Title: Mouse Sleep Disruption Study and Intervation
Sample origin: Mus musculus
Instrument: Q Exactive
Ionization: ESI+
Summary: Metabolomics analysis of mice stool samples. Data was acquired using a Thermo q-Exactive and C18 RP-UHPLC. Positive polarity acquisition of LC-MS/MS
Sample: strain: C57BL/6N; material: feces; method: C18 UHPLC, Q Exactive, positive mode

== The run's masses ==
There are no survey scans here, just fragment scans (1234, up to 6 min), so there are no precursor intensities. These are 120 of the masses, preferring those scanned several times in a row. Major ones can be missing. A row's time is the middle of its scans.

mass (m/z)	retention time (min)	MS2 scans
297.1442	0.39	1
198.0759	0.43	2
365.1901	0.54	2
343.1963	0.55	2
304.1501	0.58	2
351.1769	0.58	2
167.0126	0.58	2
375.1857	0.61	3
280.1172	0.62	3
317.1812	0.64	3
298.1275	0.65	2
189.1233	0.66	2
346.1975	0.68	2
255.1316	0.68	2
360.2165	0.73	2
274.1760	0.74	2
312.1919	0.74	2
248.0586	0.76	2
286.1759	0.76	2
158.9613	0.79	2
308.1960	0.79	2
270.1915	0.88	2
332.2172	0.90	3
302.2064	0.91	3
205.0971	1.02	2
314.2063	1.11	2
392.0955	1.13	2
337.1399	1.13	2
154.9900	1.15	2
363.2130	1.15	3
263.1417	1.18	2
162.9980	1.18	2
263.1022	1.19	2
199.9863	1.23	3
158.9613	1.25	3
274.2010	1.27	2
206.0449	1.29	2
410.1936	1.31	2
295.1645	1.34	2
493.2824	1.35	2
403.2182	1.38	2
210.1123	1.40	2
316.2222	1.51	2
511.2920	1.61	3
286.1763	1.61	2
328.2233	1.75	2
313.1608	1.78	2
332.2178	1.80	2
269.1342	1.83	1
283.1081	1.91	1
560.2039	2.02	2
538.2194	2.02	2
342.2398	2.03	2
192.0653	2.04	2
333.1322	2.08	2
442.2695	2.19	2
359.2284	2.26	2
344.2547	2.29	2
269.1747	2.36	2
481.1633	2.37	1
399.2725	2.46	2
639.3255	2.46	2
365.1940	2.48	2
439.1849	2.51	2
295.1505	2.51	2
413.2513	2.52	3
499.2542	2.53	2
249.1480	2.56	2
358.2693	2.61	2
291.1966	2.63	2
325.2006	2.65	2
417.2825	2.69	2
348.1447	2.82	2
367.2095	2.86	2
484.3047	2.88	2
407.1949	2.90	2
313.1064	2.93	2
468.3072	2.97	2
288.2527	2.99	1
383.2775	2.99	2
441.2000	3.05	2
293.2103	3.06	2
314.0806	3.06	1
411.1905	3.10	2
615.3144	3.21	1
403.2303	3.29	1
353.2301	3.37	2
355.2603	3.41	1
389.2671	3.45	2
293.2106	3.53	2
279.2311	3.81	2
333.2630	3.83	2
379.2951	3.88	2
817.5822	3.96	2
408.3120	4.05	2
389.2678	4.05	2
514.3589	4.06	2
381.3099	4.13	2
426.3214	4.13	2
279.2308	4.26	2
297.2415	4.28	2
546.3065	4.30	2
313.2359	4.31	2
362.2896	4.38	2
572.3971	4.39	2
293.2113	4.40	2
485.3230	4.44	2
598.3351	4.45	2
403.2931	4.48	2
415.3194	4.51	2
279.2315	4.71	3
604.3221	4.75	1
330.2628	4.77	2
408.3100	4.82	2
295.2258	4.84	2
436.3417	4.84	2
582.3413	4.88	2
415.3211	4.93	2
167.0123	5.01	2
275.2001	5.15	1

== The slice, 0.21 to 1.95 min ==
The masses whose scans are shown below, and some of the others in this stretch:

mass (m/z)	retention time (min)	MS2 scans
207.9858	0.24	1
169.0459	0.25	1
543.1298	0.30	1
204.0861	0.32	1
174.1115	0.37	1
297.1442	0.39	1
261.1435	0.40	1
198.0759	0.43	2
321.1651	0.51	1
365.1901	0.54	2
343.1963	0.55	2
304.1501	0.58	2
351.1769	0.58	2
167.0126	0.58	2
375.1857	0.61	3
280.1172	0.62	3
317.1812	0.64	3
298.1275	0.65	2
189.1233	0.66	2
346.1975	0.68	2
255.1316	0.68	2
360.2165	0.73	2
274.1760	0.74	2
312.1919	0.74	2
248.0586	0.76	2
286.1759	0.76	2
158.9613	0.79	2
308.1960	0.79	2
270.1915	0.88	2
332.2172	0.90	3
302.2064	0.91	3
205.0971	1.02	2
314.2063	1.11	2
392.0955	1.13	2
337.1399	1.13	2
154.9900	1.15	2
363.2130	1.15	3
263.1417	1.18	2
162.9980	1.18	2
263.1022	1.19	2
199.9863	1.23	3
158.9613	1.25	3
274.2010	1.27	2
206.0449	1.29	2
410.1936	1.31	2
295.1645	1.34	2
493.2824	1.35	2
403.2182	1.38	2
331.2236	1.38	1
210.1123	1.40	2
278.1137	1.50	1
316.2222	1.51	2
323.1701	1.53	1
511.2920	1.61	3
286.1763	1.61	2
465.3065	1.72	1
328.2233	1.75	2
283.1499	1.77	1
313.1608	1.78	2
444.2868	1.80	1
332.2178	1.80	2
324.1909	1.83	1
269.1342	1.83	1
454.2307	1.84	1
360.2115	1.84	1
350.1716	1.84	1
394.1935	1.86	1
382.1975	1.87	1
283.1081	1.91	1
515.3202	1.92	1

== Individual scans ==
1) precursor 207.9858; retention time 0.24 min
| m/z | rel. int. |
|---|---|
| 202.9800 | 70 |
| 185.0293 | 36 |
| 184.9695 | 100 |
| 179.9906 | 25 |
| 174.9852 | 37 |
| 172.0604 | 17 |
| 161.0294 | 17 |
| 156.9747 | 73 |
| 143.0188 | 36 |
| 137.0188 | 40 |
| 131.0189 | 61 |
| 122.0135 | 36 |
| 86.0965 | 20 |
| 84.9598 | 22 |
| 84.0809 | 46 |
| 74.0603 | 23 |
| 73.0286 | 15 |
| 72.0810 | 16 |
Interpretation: Likely inorganic or metal-containing ion. This scan alone may not settle the call.

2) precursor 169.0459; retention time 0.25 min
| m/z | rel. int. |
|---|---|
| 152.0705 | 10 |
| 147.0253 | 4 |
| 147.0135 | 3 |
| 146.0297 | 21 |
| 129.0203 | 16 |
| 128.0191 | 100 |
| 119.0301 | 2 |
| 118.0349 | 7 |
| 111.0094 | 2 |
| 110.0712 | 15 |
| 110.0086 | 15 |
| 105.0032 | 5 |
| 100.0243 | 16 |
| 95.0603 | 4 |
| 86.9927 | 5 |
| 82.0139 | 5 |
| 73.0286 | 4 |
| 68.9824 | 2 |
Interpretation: Probably not a sample metabolite as such: magnesium adduct ion, MgC5H9N2O3+.

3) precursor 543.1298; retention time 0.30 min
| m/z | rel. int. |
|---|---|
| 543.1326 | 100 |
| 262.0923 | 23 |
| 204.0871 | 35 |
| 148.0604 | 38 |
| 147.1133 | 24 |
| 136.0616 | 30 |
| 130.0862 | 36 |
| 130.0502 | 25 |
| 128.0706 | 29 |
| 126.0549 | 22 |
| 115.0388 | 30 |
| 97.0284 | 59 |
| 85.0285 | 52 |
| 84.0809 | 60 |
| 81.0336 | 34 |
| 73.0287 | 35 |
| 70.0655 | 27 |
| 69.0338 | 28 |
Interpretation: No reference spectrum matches. Formula: undetermined. Small ions: 130.0862 C6H12NO2+, 130.0502 C5H8NO3+, 128.0706 C6H10NO2+, 115.0388 C5H7O3+, 85.0285 C4H5O2+, 84.0809 C5H10N+, 81.0336 C5H5O+, 73.0287 C3H5O2+, 70.0655 C4H8N+, 69.0338 C4H5O+.

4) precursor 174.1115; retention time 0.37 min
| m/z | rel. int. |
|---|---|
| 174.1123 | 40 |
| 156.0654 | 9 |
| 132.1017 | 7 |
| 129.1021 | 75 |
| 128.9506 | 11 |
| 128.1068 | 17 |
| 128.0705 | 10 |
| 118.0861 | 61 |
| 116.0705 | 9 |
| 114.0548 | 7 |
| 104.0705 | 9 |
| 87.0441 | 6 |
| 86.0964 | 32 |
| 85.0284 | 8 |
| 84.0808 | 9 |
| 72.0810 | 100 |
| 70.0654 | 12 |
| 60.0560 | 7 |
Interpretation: C8H16NO3+; most likely C8H15NO3 as [M+H]+. No structure assigned.
Peaks:
- 70.0654 C4H8N+
- 72.0810 C4H10N+
- 84.0808 C5H10N+ (C3H6O3 lost)
- 85.0284 C4H5O2+ (C4H11NO lost)
- 86.0964 C5H12N+ (C3H4O3 lost)
- 87.0441 C4H7O2+ (C4H9NO lost)
- 104.0705 C4H10NO2+ (C4H6O lost)
- 114.0548 C5H8NO2+ (C3H8O lost)
- 116.0705 C5H10NO2+ (C3H6O lost)
- 118.0861 C5H12NO2+ (C3H4O lost)
- 128.0705 C6H10NO2+ (C2H6O lost)
- 128.1068 C7H14NO+ (CH2O2 lost)
- 132.1017 C6H14NO2+ (C2H2O lost)
- 174.1123 precursor

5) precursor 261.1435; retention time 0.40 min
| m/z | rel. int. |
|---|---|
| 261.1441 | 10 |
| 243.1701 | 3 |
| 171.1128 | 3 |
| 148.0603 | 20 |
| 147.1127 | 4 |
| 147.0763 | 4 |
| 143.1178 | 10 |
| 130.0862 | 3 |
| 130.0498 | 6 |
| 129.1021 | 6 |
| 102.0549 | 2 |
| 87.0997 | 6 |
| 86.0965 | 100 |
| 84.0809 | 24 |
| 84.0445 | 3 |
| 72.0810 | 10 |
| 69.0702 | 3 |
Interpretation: Level 2: Leu-Glu | C11H20N2O5 | [M+H]+ | OC(=O)CCC(NC(=O)C(N)CC(C)C)C(=O)O No standard was run, so an isomer is possible. Belongs to Organic acids and derivatives > Carboxylic acids and derivatives.
Peaks:
- 69.0702 C5H9+
- 72.0810 C4H10N+
- 84.0445 C4H6NO+
- 84.0809 C5H10N+
- 86.0965 C5H12N+
- 102.0549 C4H8NO2+
- 129.1021 C6H13N2O+
- 130.0498 C5H8NO3+
- 130.0862 C6H12NO2+
- 143.1178 C7H15N2O+
- 147.0763 C5H11N2O3+
- 147.1127 C6H15N2O2+
- 148.0603 C5H10NO4+
- 171.1128 C8H15N2O2+ (C3H6O3 lost)
- 261.1441 precursor

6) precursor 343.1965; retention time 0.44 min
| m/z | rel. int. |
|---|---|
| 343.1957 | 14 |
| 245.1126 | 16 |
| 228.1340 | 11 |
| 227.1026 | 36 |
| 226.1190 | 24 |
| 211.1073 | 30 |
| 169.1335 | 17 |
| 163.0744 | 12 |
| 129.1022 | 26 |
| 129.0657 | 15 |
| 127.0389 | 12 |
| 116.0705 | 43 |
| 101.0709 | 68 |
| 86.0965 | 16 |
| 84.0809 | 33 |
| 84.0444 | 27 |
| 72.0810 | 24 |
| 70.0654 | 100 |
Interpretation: C15H27N4O5+; most likely C15H26N4O5 as [M+H]+. No structure assigned. Class: Carboxylic acids and derivatives.
Peaks:
- 70.0654 C4H8N+
- 72.0810 C4H10N+
- 84.0444 C4H6NO+
- 84.0809 C5H10N+
- 86.0965 C5H12N+
- 101.0709 C4H9N2O+
- 116.0705 C5H10NO2+
- 127.0389 C6H7O3+
- 129.0657 C5H9N2O2+
- 129.1022 C6H13N2O+
- 163.0744 C10H11O2+
- 169.1335 C9H17N2O+
- 211.1073 C10H15N2O3+
- 226.1190 C10H16N3O3+
- 227.1026 C10H15N2O4+
- 228.1340 C10H18N3O3+
- 245.1126 C10H17N2O5+ (C5H10N2 lost)
- 343.1957 precursor

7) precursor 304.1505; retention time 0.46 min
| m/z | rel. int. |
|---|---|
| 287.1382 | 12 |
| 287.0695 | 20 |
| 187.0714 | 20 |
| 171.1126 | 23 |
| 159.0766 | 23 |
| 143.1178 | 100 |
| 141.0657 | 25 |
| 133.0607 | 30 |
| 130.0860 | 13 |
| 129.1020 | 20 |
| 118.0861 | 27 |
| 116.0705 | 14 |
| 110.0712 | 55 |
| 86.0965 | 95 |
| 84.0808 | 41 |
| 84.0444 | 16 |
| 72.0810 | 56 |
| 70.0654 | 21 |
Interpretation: C12H22N3O6+; most likely C12H21N3O6 as [M+H]+. No structure assigned.
Peaks:
- 70.0654 C4H8N+
- 72.0810 C4H10N+
- 84.0444 C4H6NO+
- 84.0808 C5H10N+
- 86.0965 C5H12N+
- 110.0712 C5H8N3+
- 116.0705 C5H10NO2+
- 118.0861 C5H12NO2+
- 129.1020 C6H13N2O+
- 130.0860 C6H12NO2+
- 133.0607 C4H9N2O3+
- 141.0657 C6H9N2O2+
- 143.1178 C7H15N2O+
- 159.0766 C6H11N2O3+
- 171.1126 C8H15N2O2+
- 187.0714 C7H11N2O4+
Ranked candidates for C12H21N3O6 [M+H]+:
- Gly-Ile-Asp, CCC(C)C(NC(=O)CN)C(=O)NC(CC(=O)O)C(=O)O, p=0.09
- Gly-Leu-Asp, CC(C)CC(NC(=O)CN)C(=O)NC(CC(=O)O)C(=O)O, p=0.04
- other, p=0.87

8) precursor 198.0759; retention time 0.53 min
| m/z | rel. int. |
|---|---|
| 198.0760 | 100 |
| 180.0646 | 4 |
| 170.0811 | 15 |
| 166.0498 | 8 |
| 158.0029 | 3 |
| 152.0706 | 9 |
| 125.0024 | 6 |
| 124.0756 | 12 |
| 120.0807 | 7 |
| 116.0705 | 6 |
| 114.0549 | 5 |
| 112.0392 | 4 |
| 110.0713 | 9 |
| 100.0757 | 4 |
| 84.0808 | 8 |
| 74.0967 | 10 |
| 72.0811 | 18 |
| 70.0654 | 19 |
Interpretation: C9H12NO4+; most likely C9H11NO4 as [M+H]+. No structure assigned. Class: Carboxylic acids and derivatives.
Peaks:
- 70.0654 C4H8N+
- 84.0808 C5H10N+
- 100.0757 C5H10NO+ (C4H2O3 lost)
- 112.0392 C5H6NO2+ (C4H6O2 lost)
- 114.0549 C5H8NO2+ (C4H4O2 lost)
- 116.0705 C5H10NO2+ (C4H2O2 lost)
- 120.0807 C8H10N+ (CH2O4 lost)
- 124.0756 C7H10NO+ (C2H2O3 lost)
- 152.0706 C8H10NO2+ (CH2O2 lost)
- 166.0498 C8H8NO3+ (CH4O lost)
- 170.0811 C8H12NO3+ (CO lost)
- 180.0646 C9H10NO3+ (H2O lost)
- 198.0760 precursor
Ranked candidates for C9H13NO5 [M+H-H2O]+:
- Succinyl-L-proline, O=C(O)CCC(=O)N1CCCC1C(=O)O, p=0.12
- other, p=0.88

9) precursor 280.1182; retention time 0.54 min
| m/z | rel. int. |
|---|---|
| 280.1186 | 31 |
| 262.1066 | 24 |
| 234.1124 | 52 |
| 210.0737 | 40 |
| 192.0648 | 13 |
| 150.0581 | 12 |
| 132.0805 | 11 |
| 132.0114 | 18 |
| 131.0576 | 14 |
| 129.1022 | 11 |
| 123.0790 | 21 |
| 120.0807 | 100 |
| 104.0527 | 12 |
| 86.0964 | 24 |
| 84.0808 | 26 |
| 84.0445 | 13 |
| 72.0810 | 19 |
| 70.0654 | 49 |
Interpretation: Ion formula probably C14H18NO5+.
Peaks:
- 70.0654 C4H8N+
- 72.0810 C4H10N+
- 84.0445 C4H6NO+
- 84.0808 C5H10N+
- 86.0964 C5H12N+
- 120.0807 C8H10N+
- 132.0805 C9H10N+
- 192.0648 C10H10NO3+ (C4H8O2 lost)
- 234.1124 C13H16NO3+ (CH2O2 lost)
- 262.1066 C14H16NO4+ (H2O lost)
- 280.1186 precursor

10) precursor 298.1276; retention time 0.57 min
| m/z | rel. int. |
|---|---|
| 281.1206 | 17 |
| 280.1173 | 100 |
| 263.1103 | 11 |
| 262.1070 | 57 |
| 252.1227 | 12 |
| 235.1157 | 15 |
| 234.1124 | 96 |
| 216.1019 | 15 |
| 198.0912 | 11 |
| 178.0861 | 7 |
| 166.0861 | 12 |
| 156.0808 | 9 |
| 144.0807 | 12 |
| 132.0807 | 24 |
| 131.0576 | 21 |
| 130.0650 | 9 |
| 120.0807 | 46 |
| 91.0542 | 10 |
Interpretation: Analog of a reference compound (O=CC(NC(Cc1ccccc1)C(=O)O)C(O)C(O)C(O)CO); mass difference -30.0106, -CH2O. Ion C14H20NO6+, neutral C14H19NO6. The scaffold is a hypothesis.
Peaks:
- 91.0542 C7H7+
- 120.0807 C8H10N+
- 130.0650 C9H8N+
- 132.0807 C9H10N+
- 144.0807 C10H10N+
- 156.0808 C11H10N+
- 166.0861 C9H12NO2+
- 178.0861 C10H12NO2+
- 198.0912 C13H12NO+
- 216.1019 C13H14NO2+
- 234.1124 C13H16NO3+ (CH2O2 + H2O lost)
- 252.1227 C13H18NO4+ (CH2O2 lost)
- 262.1070 C14H16NO4+ (2 H2O lost)
- 280.1173 C14H18NO5+ (H2O lost)

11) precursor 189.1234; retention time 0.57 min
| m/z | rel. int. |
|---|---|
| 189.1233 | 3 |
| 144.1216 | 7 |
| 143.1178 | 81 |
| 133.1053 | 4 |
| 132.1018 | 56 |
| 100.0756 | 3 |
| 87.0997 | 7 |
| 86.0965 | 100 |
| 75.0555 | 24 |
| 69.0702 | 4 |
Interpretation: C8H17N2O3+; most likely C8H16N2O3 as [M+H]+. No structure assigned. Class: Carboxylic acids and derivatives.
Peaks:
- 75.0555 C2H7N2O+
- 86.0965 C5H12N+
- 132.1018 C6H14NO2+ (C2H3NO lost)
- 143.1178 C7H15N2O+ (CH2O2 lost)
- 189.1233 precursor
Ranked candidates for C8H16N2O3 [M+H]+:
- Gly-Ile, CCC(C)C(NC(=O)CN)C(=O)O, p=0.15
- Gly-Leu, CC(C)CC(NC(=O)CN)C(=O)O, p=0.12
- other, p=0.73

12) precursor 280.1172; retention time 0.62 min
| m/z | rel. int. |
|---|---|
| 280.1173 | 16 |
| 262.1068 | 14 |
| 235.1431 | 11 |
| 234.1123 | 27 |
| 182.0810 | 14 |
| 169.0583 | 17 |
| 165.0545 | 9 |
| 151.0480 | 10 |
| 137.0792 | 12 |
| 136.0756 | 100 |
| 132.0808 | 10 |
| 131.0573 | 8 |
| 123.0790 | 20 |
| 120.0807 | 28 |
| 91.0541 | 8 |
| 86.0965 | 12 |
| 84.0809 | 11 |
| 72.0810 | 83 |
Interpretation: Ion formula C14H18NO5+; adduct and structure open. Class: Carboxylic acids and derivatives.
Peaks:
- 72.0810 C4H10N+
- 84.0809 C5H10N+
- 86.0965 C5H12N+
- 91.0541 C7H7+
- 120.0807 C8H10N+
- 132.0808 C9H10N+
- 136.0756 C8H10NO+
- 165.0545 C9H9O3+
- 182.0810 C9H12NO3+ (C5H6O2 lost)
- 234.1123 C13H16NO3+ (CH2O2 lost)
- 262.1068 C14H16NO4+ (H2O lost)
- 280.1173 precursor

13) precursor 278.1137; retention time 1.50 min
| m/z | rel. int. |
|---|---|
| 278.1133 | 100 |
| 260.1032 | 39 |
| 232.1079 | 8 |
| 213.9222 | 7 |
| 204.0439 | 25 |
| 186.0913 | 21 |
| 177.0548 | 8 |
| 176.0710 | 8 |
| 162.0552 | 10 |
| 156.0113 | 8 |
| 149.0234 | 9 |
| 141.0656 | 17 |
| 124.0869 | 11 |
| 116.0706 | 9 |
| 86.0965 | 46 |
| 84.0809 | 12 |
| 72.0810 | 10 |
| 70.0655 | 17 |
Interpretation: C13H16N3O4+; most likely C13H15N3O4 as [M+H]+. No structure assigned.
Peaks:
- 70.0655 C4H8N+
- 72.0810 C4H10N+
- 84.0809 C5H10N+
- 86.0965 C5H12N+
- 116.0706 C5H10NO2+
- 124.0869 C6H10N3+
- 141.0656 C6H9N2O2+
- 149.0234 C8H5O3+
- 162.0552 C9H8NO2+
- 176.0710 C10H10NO2+
- 177.0548 C10H9O3+
- 186.0913 C12H12NO+ (CH4N2O3 lost)
- 232.1079 C12H14N3O2+ (CH2O2 lost)
- 260.1032 C13H14N3O3+ (H2O lost)
- 278.1133 precursor
Ranked candidates for C13H15N3O4 [M+H]+:
- 3-hydroxy-5-nitro-3-piperidin-1-yl-1H-indol-2-one, O=C1Nc2ccc([N+](=O)[O-])cc2C1(O)N1CCCCC1, p=0.43
- CC(C)CCc1cc(C(=O)O)nc2nc(O)[nH]c(=O)c12, p=0.06
- other, p=0.51

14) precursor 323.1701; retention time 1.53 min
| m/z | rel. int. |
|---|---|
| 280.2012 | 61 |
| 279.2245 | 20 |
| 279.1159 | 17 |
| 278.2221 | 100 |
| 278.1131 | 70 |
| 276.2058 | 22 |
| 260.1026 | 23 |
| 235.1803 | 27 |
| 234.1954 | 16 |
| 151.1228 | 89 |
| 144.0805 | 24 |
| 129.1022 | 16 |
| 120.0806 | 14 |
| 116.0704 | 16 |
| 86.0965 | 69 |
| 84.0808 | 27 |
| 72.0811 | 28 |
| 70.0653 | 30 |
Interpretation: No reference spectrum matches. Formula: undetermined. Precursor loses C2H7N to 278.1131. Small ions: 151.1228 C9H15N2+, 144.0805 C10H10N+, 120.0806 C8H10N+, 116.0704 C5H10NO2+, 86.0965 C5H12N+, 84.0808 C5H10N+, 72.0811 C4H10N+, 70.0653 C4H8N+.

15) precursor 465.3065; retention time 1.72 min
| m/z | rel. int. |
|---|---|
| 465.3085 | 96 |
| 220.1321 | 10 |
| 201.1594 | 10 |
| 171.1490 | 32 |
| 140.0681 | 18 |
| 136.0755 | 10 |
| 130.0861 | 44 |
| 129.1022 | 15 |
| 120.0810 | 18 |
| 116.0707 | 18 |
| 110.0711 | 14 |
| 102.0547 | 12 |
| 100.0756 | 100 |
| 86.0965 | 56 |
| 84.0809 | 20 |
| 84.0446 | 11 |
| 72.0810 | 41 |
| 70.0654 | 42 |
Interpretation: C24H41N4O5+; most likely C24H40N4O5 as [M+H]+. No structure assigned.
Peaks:
- 70.0654 C4H8N+
- 72.0810 C4H10N+
- 84.0446 C4H6NO+
- 84.0809 C5H10N+
- 86.0965 C5H12N+
- 100.0756 C5H10NO+
- 102.0547 C4H8NO2+
- 110.0711 C5H8N3+
- 116.0707 C5H10NO2+
- 120.0810 C8H10N+
- 129.1022 C6H13N2O+
- 130.0861 C6H12NO2+
- 136.0755 C8H10NO+
- 171.1490 C9H19N2O+
- 201.1594 C10H21N2O2+
- 465.3085 precursor
Ranked candidates for C24H40N4O5 [M+H]+:
- CC(=O)NCCCNCCCCN(CCCNC(=O)C(C)O)C(=O)CCc1ccc(O)cc1 (in silico), p=0.11
- other, p=0.89

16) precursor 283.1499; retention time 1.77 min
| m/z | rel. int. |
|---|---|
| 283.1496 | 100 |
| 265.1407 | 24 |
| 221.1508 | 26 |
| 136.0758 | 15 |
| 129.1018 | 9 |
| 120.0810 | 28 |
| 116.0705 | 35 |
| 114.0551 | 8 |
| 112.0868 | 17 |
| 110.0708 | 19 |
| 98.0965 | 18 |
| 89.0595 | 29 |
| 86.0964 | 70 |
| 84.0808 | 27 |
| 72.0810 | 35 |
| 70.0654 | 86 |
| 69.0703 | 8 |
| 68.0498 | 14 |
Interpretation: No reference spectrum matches. Candidate ion formulas, none certain: C11H19N6O3+, score 0.58; C10H23N2O7+, score 0.34. The first would be C11H18N6O3 as [M+H]+. If C11H19N6O3+: peaks explained: 265.1407 C11H17N6O2+, 221.1508 C10H17N6+, 136.0758 C8H10NO+, 129.1018 C6H13N2O+, 120.0810 C8H10N+, 116.0705 C5H10NO2+, 114.0551 C5H8NO2+, 112.0868 C5H10N3+, 110.0708 C5H8N3+, 98.0965 C6H12N+, 86.0964 C5H12N+, 84.0808 C5H10N+, 72.0810 C4H10N+, 70.0654 C4H8N+, 69.0703 C5H9+, 68.0498 C4H6N+. Precursor loses H2O to 265.1407.

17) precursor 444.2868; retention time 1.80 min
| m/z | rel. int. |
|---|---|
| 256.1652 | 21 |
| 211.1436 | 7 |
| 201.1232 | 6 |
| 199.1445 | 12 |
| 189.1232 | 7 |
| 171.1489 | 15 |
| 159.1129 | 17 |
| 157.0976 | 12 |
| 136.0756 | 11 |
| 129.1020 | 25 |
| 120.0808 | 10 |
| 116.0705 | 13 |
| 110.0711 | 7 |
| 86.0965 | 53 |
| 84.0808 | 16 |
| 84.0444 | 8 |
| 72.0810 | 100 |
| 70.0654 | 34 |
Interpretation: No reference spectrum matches. Formula: undetermined. Small ions: 159.1129 C7H15N2O2+, 120.0808 C8H10N+, 116.0705 C5H10NO2+, 110.0711 C5H8N3+, 86.0965 C5H12N+, 84.0808 C5H10N+, 84.0444 C4H6NO+, 72.0810 C4H10N+, 70.0654 C4H8N+.

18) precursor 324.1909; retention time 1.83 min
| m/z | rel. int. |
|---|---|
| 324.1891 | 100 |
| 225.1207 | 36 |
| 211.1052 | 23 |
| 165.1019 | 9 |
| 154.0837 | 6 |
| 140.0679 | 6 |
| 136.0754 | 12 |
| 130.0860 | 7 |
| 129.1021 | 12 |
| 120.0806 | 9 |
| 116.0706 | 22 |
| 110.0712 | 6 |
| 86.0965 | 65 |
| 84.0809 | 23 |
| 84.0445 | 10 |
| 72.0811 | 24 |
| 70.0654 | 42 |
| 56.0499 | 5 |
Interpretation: C14H27N3NaO4+; most likely C14H27N3O4 as [M+Na]+. No structure assigned.
Peaks:
- 56.0499 C3H6N+
- 70.0654 C4H8N+
- 72.0811 C4H10N+
- 84.0445 C4H6NO+
- 84.0809 C5H10N+
- 86.0965 C5H12N+
- 110.0712 C5H8N3+
- 116.0706 C5H10NO2+
- 120.0806 C8H10N+
- 129.1021 C6H13N2O+
- 130.0860 C6H12NO2+
- 136.0754 C8H10NO+
- 140.0679 C5H11NNaO2+
- 154.0837 C6H13NNaO2+
- 165.1019 C9H13N2O+
- 211.1052 C8H16N2NaO3+
- 225.1207 C9H18N2NaO3+ (C5H9NO lost)
- 324.1891 precursor

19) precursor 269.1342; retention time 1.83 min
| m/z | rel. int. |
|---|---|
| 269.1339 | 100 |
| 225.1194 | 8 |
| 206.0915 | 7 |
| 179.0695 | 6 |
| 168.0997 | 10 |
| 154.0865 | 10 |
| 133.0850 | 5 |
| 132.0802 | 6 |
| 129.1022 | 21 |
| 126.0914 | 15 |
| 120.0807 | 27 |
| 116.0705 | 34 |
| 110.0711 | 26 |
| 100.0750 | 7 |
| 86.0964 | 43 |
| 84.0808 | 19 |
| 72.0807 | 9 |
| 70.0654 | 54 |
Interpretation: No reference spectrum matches. Candidate ion formulas, none certain: C9H21N2O7+, score 0.09. Small ions: 116.0705 C5H10NO2+, 110.0711 C5H8N3+, 72.0807 C4H10N+, 70.0654 C4H8N+.

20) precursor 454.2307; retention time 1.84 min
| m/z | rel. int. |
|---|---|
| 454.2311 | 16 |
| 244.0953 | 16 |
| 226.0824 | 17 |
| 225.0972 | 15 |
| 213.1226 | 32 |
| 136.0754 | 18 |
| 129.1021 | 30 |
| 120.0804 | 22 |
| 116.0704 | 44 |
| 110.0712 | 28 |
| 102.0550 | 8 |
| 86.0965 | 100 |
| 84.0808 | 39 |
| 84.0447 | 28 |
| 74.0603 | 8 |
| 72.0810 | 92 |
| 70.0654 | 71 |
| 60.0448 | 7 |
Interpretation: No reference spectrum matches. Candidate ion formulas, none certain: C23H33N3NaO5+, score 0.12; C20H32N5O7+, score 0.11. Small ions: 120.0804 C8H10N+, 116.0704 C5H10NO2+, 110.0712 C5H8N3+, 102.0550 C4H8NO2+, 86.0965 C5H12N+, 84.0808 C5H10N+, 84.0447 C4H6NO+, 74.0603 C3H8NO+, 72.0810 C4H10N+, 70.0654 C4H8N+, 60.0448 C2H6NO+.

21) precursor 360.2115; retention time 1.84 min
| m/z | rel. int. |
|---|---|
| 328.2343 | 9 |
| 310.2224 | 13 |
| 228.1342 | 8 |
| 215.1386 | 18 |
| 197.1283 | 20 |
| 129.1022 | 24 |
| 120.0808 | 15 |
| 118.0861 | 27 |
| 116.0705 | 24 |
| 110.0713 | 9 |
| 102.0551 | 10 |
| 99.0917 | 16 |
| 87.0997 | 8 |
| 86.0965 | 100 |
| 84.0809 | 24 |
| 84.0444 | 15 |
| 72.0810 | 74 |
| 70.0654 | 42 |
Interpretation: [M+H]+ of C16H29N3O6; a weak lead is Glu-Ile-Val, CCC(C)C(NC(=O)C(N)CCC(=O)O)C(=O)NC(C(=O)O)C(C)C or something close to it.
Peaks:
- 70.0654 C4H8N+
- 72.0810 C4H10N+
- 84.0444 C4H6NO+
- 84.0809 C5H10N+
- 86.0965 C5H12N+
- 99.0917 C5H11N2+
- 102.0551 C4H8NO2+
- 110.0713 C5H8N3+
- 116.0705 C5H10NO2+
- 118.0861 C5H12NO2+
- 120.0808 C8H10N+
- 129.1022 C6H13N2O+
- 197.1283 C10H17N2O2+
- 215.1386 C10H19N2O3+
- 228.1342 C10H18N3O3+
Ranked candidates for C16H29N3O6 [M+H]+:
- Glu-Ile-Val, CCC(C)C(NC(=O)C(N)CCC(=O)O)C(=O)NC(C(=O)O)C(C)C, p=0.34
- Glu-Leu-Val, CC(C)CC(NC(=O)C(N)CCC(=O)O)C(=O)NC(C(=O)O)C(C)C, p=0.09
- other, p=0.57

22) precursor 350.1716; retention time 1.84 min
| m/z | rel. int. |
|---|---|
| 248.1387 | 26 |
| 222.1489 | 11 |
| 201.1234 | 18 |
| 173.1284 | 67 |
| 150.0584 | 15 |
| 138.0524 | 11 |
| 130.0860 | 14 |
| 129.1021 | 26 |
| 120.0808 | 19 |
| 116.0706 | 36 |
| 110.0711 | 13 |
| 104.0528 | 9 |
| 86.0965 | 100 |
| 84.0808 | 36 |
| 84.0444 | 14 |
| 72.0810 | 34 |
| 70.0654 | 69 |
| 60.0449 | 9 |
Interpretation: C14H28N3O5S+; most likely C14H27N3O5S as [M+H]+. No structure assigned. Class: Carboxylic acids and derivatives.
Peaks:
- 60.0449 C2H6NO+
- 70.0654 C4H8N+
- 72.0810 C4H10N+
- 84.0444 C4H6NO+
- 84.0808 C5H10N+
- 86.0965 C5H12N+
- 104.0528 C4H10NS+
- 110.0711 C5H8N3+
- 116.0706 C5H10NO2+
- 120.0808 C8H10N+
- 129.1021 C6H13N2O+
- 130.0860 C6H12NO2+
- 150.0584 C5H12NO2S+
- 173.1284 C8H17N2O2+
- 201.1234 C9H17N2O3+
- 222.1489 C13H20NO2+
- 248.1387 C13H18N3O2+

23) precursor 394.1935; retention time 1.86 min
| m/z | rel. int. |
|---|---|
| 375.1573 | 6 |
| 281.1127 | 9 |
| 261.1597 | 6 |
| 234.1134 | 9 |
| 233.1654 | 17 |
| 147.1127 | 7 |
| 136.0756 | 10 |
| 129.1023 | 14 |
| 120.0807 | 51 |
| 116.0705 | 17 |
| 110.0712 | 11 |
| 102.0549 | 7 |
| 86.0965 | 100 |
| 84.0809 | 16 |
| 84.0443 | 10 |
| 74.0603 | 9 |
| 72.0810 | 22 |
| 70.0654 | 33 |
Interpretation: Ion formula probably C17H29N3NaO6+. This ion alone may not settle the call.
Peaks:
- 70.0654 C4H8N+
- 72.0810 C4H10N+
- 74.0603 C3H8NO+
- 84.0443 C4H6NO+
- 84.0809 C5H10N+
- 86.0965 C5H12N+
- 102.0549 C4H8NO2+
- 110.0712 C5H8N3+
- 116.0705 C5H10NO2+
- 120.0807 C8H10N+
- 129.1023 C6H13N2O+
- 136.0756 C8H10NO+
- 147.1127 C6H15N2O2+
- 233.1654 C14H21N2O+
- 234.1134 C13H16NO3+
- 261.1597 C15H21N2O2+
- 281.1127 C13H17N2O5+

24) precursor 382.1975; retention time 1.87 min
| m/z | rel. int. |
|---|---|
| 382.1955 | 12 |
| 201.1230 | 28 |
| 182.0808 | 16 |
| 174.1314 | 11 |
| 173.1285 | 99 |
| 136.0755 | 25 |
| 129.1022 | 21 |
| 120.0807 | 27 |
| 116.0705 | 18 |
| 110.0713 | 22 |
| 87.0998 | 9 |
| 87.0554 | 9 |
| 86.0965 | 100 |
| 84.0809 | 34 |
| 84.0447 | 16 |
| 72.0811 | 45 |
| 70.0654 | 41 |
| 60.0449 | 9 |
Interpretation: C18H28N3O6+; most likely C18H27N3O6 as [M+H]+. No structure assigned. This scan alone may not settle the call.
Peaks:
- 60.0449 C2H6NO+
- 70.0654 C4H8N+
- 72.0811 C4H10N+
- 84.0447 C4H6NO+
- 84.0809 C5H10N+
- 86.0965 C5H12N+
- 87.0554 C3H7N2O+
- 110.0713 C5H8N3+
- 116.0705 C5H10NO2+
- 120.0807 C8H10N+
- 129.1022 C6H13N2O+
- 136.0755 C8H10NO+
- 173.1285 C8H17N2O2+
- 182.0808 C9H12NO3+
- 201.1230 C9H17N2O3+
- 382.1955 precursor
Ranked candidates for C18H27N3O6 [M+H]+:
- Tyr-Thr-Val, CC(C)C(NC(=O)C(NC(=O)C(N)Cc1ccc(O)cc1)C(C)O)C(=O)O, p=0.30
- other, p=0.70

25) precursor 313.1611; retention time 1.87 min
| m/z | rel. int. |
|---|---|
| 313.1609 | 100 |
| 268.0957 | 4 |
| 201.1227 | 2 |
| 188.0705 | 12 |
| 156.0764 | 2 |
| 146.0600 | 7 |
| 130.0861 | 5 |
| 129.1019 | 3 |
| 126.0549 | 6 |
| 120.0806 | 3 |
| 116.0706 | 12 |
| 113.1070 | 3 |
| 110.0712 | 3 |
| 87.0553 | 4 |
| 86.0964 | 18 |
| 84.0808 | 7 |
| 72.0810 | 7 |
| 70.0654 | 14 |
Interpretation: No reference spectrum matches. Formula: undetermined. Small ions: 156.0764 C6H10N3O2+, 116.0706 C5H10NO2+, 113.1070 C6H13N2+, 87.0553 C3H7N2O+, 86.0964 C5H12N+, 84.0808 C5H10N+, 72.0810 C4H10N+, 70.0654 C4H8N+.

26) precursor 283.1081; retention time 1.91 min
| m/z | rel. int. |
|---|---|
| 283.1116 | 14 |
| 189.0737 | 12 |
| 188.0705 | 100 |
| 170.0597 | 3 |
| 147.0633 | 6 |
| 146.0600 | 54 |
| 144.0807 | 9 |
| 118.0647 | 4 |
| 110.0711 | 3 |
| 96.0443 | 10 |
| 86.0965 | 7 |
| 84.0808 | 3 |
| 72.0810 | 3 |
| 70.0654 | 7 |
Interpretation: Ion formula probably C16H15N2O3+. This scan alone may not settle the call.
Peaks:
- 70.0654 C4H8N+
- 96.0443 C5H6NO+
- 118.0647 C8H8N+
- 144.0807 C10H10N+
- 146.0600 C9H8NO+
- 188.0705 C11H10NO2+ (C5H5NO lost)
Ranked candidates for C16H15N2O3 [M]+:
- O=C(O)C(Cc1c[nH]c2ccccc12)[n+]1cccc(O)c1 (in silico), p=0.18
- other, p=0.82

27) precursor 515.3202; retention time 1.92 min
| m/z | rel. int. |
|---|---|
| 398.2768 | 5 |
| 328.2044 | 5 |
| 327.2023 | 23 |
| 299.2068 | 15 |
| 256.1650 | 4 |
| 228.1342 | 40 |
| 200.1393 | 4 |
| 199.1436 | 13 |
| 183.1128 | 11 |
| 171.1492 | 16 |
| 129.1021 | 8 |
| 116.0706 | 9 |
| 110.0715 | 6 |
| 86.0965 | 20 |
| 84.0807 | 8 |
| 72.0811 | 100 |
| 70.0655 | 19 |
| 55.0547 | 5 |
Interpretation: C23H43N6O7+; most likely C23H42N6O7 as [M+H]+. No structure assigned.
Peaks:
- 55.0547 C4H7+
- 70.0655 C4H8N+
- 72.0811 C4H10N+
- 84.0807 C5H10N+
- 86.0965 C5H12N+
- 110.0715 C5H8N3+
- 116.0706 C5H10NO2+
- 129.1021 C6H13N2O+
- 171.1492 C9H19N2O+
- 183.1128 C9H15N2O2+
- 199.1436 C10H19N2O2+
- 200.1393 C9H18N3O2+
- 228.1342 C10H18N3O3+
- 256.1650 C12H22N3O3+
- 299.2068 C14H27N4O3+
- 327.2023 C15H27N4O4+
- 398.2768 C19H36N5O4+
Ranked candidates for C23H42N6O7 [M+H]+:
- CC(NC(=O)C(NC(=O)C(C)NC(=O)CNC(=O)C(NC(=O)C(N)C(C)C)C(C)C)C(C)C)C(=O)O (in silico), p=0.13
- other, p=0.87

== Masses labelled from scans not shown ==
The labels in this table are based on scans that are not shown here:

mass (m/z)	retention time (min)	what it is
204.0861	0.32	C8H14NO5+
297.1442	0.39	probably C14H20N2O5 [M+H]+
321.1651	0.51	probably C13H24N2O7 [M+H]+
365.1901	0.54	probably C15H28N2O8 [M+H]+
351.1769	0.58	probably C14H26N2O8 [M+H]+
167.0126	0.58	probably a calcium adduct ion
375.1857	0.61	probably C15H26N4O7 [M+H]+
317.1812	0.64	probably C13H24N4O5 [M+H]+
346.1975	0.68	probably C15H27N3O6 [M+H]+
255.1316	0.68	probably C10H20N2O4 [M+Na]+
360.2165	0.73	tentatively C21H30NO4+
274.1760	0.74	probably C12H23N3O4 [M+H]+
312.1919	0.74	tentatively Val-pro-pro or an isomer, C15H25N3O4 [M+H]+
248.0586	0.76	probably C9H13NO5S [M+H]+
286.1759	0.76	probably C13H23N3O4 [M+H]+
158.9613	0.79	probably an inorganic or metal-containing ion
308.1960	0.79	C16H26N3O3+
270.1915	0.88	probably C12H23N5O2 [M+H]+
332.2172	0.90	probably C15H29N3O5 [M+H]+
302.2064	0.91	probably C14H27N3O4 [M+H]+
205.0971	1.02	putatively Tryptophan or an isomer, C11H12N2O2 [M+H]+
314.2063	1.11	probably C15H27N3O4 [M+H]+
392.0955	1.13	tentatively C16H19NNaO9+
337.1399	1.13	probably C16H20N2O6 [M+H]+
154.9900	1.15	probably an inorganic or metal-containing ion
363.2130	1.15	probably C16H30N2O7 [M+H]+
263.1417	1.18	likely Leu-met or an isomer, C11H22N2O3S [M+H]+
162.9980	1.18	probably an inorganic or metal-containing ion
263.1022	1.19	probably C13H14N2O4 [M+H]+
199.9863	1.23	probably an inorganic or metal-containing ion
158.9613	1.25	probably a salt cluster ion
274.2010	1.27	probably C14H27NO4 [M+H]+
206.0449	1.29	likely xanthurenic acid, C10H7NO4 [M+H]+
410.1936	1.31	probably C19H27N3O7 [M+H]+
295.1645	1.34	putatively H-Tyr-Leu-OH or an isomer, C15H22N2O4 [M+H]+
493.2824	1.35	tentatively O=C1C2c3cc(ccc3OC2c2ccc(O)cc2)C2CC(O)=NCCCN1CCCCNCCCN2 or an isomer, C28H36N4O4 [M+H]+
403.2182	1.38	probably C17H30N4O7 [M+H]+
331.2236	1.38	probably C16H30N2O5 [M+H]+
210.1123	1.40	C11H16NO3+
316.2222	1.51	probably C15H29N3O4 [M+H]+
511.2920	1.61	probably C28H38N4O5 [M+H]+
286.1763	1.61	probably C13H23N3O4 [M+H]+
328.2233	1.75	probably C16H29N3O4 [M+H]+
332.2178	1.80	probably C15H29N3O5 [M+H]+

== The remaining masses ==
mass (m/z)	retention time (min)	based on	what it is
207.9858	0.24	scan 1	probably an inorganic or metal-containing ion
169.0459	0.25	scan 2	probably a magnesium adduct ion
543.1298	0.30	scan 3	not assigned
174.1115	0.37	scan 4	probably C8H15NO3 [M+H]+
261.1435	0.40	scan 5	putatively Leu-Glu or an isomer, C11H20N2O5 [M+H]+
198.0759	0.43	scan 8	probably C9H11NO4 [M+H]+
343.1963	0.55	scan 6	probably C15H26N4O5 [M+H]+
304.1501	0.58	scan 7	probably C12H21N3O6 [M+H]+
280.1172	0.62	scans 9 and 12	tentatively C14H18NO5+
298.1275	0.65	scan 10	C14H20NO6+
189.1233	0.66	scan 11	probably C8H16N2O3 [M+H]+
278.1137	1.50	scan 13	probably C13H15N3O4 [M+H]+
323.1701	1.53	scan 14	not assigned
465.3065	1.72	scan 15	probably C24H40N4O5 [M+H]+
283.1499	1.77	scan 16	not assigned
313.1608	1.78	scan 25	not assigned
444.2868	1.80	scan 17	not assigned
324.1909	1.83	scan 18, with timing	probably C14H27N3O4 [M+Na]+, though it may just be [M+H-2H2O]+ of the molecule that gives 360.2115 (tentatively Glu-Ile-Val or an isomer)
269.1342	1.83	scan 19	not assigned
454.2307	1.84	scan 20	not assigned
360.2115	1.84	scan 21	tentatively Glu-Ile-Val or an isomer, C16H29N3O6 [M+H]+
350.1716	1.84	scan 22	probably C14H27N3O5S [M+H]+
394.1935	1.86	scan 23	tentatively C17H29N3NaO6+
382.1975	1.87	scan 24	probably C18H27N3O6 [M+H]+
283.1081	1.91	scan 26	tentatively C16H15N2O3+
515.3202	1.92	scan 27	probably C23H42N6O7 [M+H]+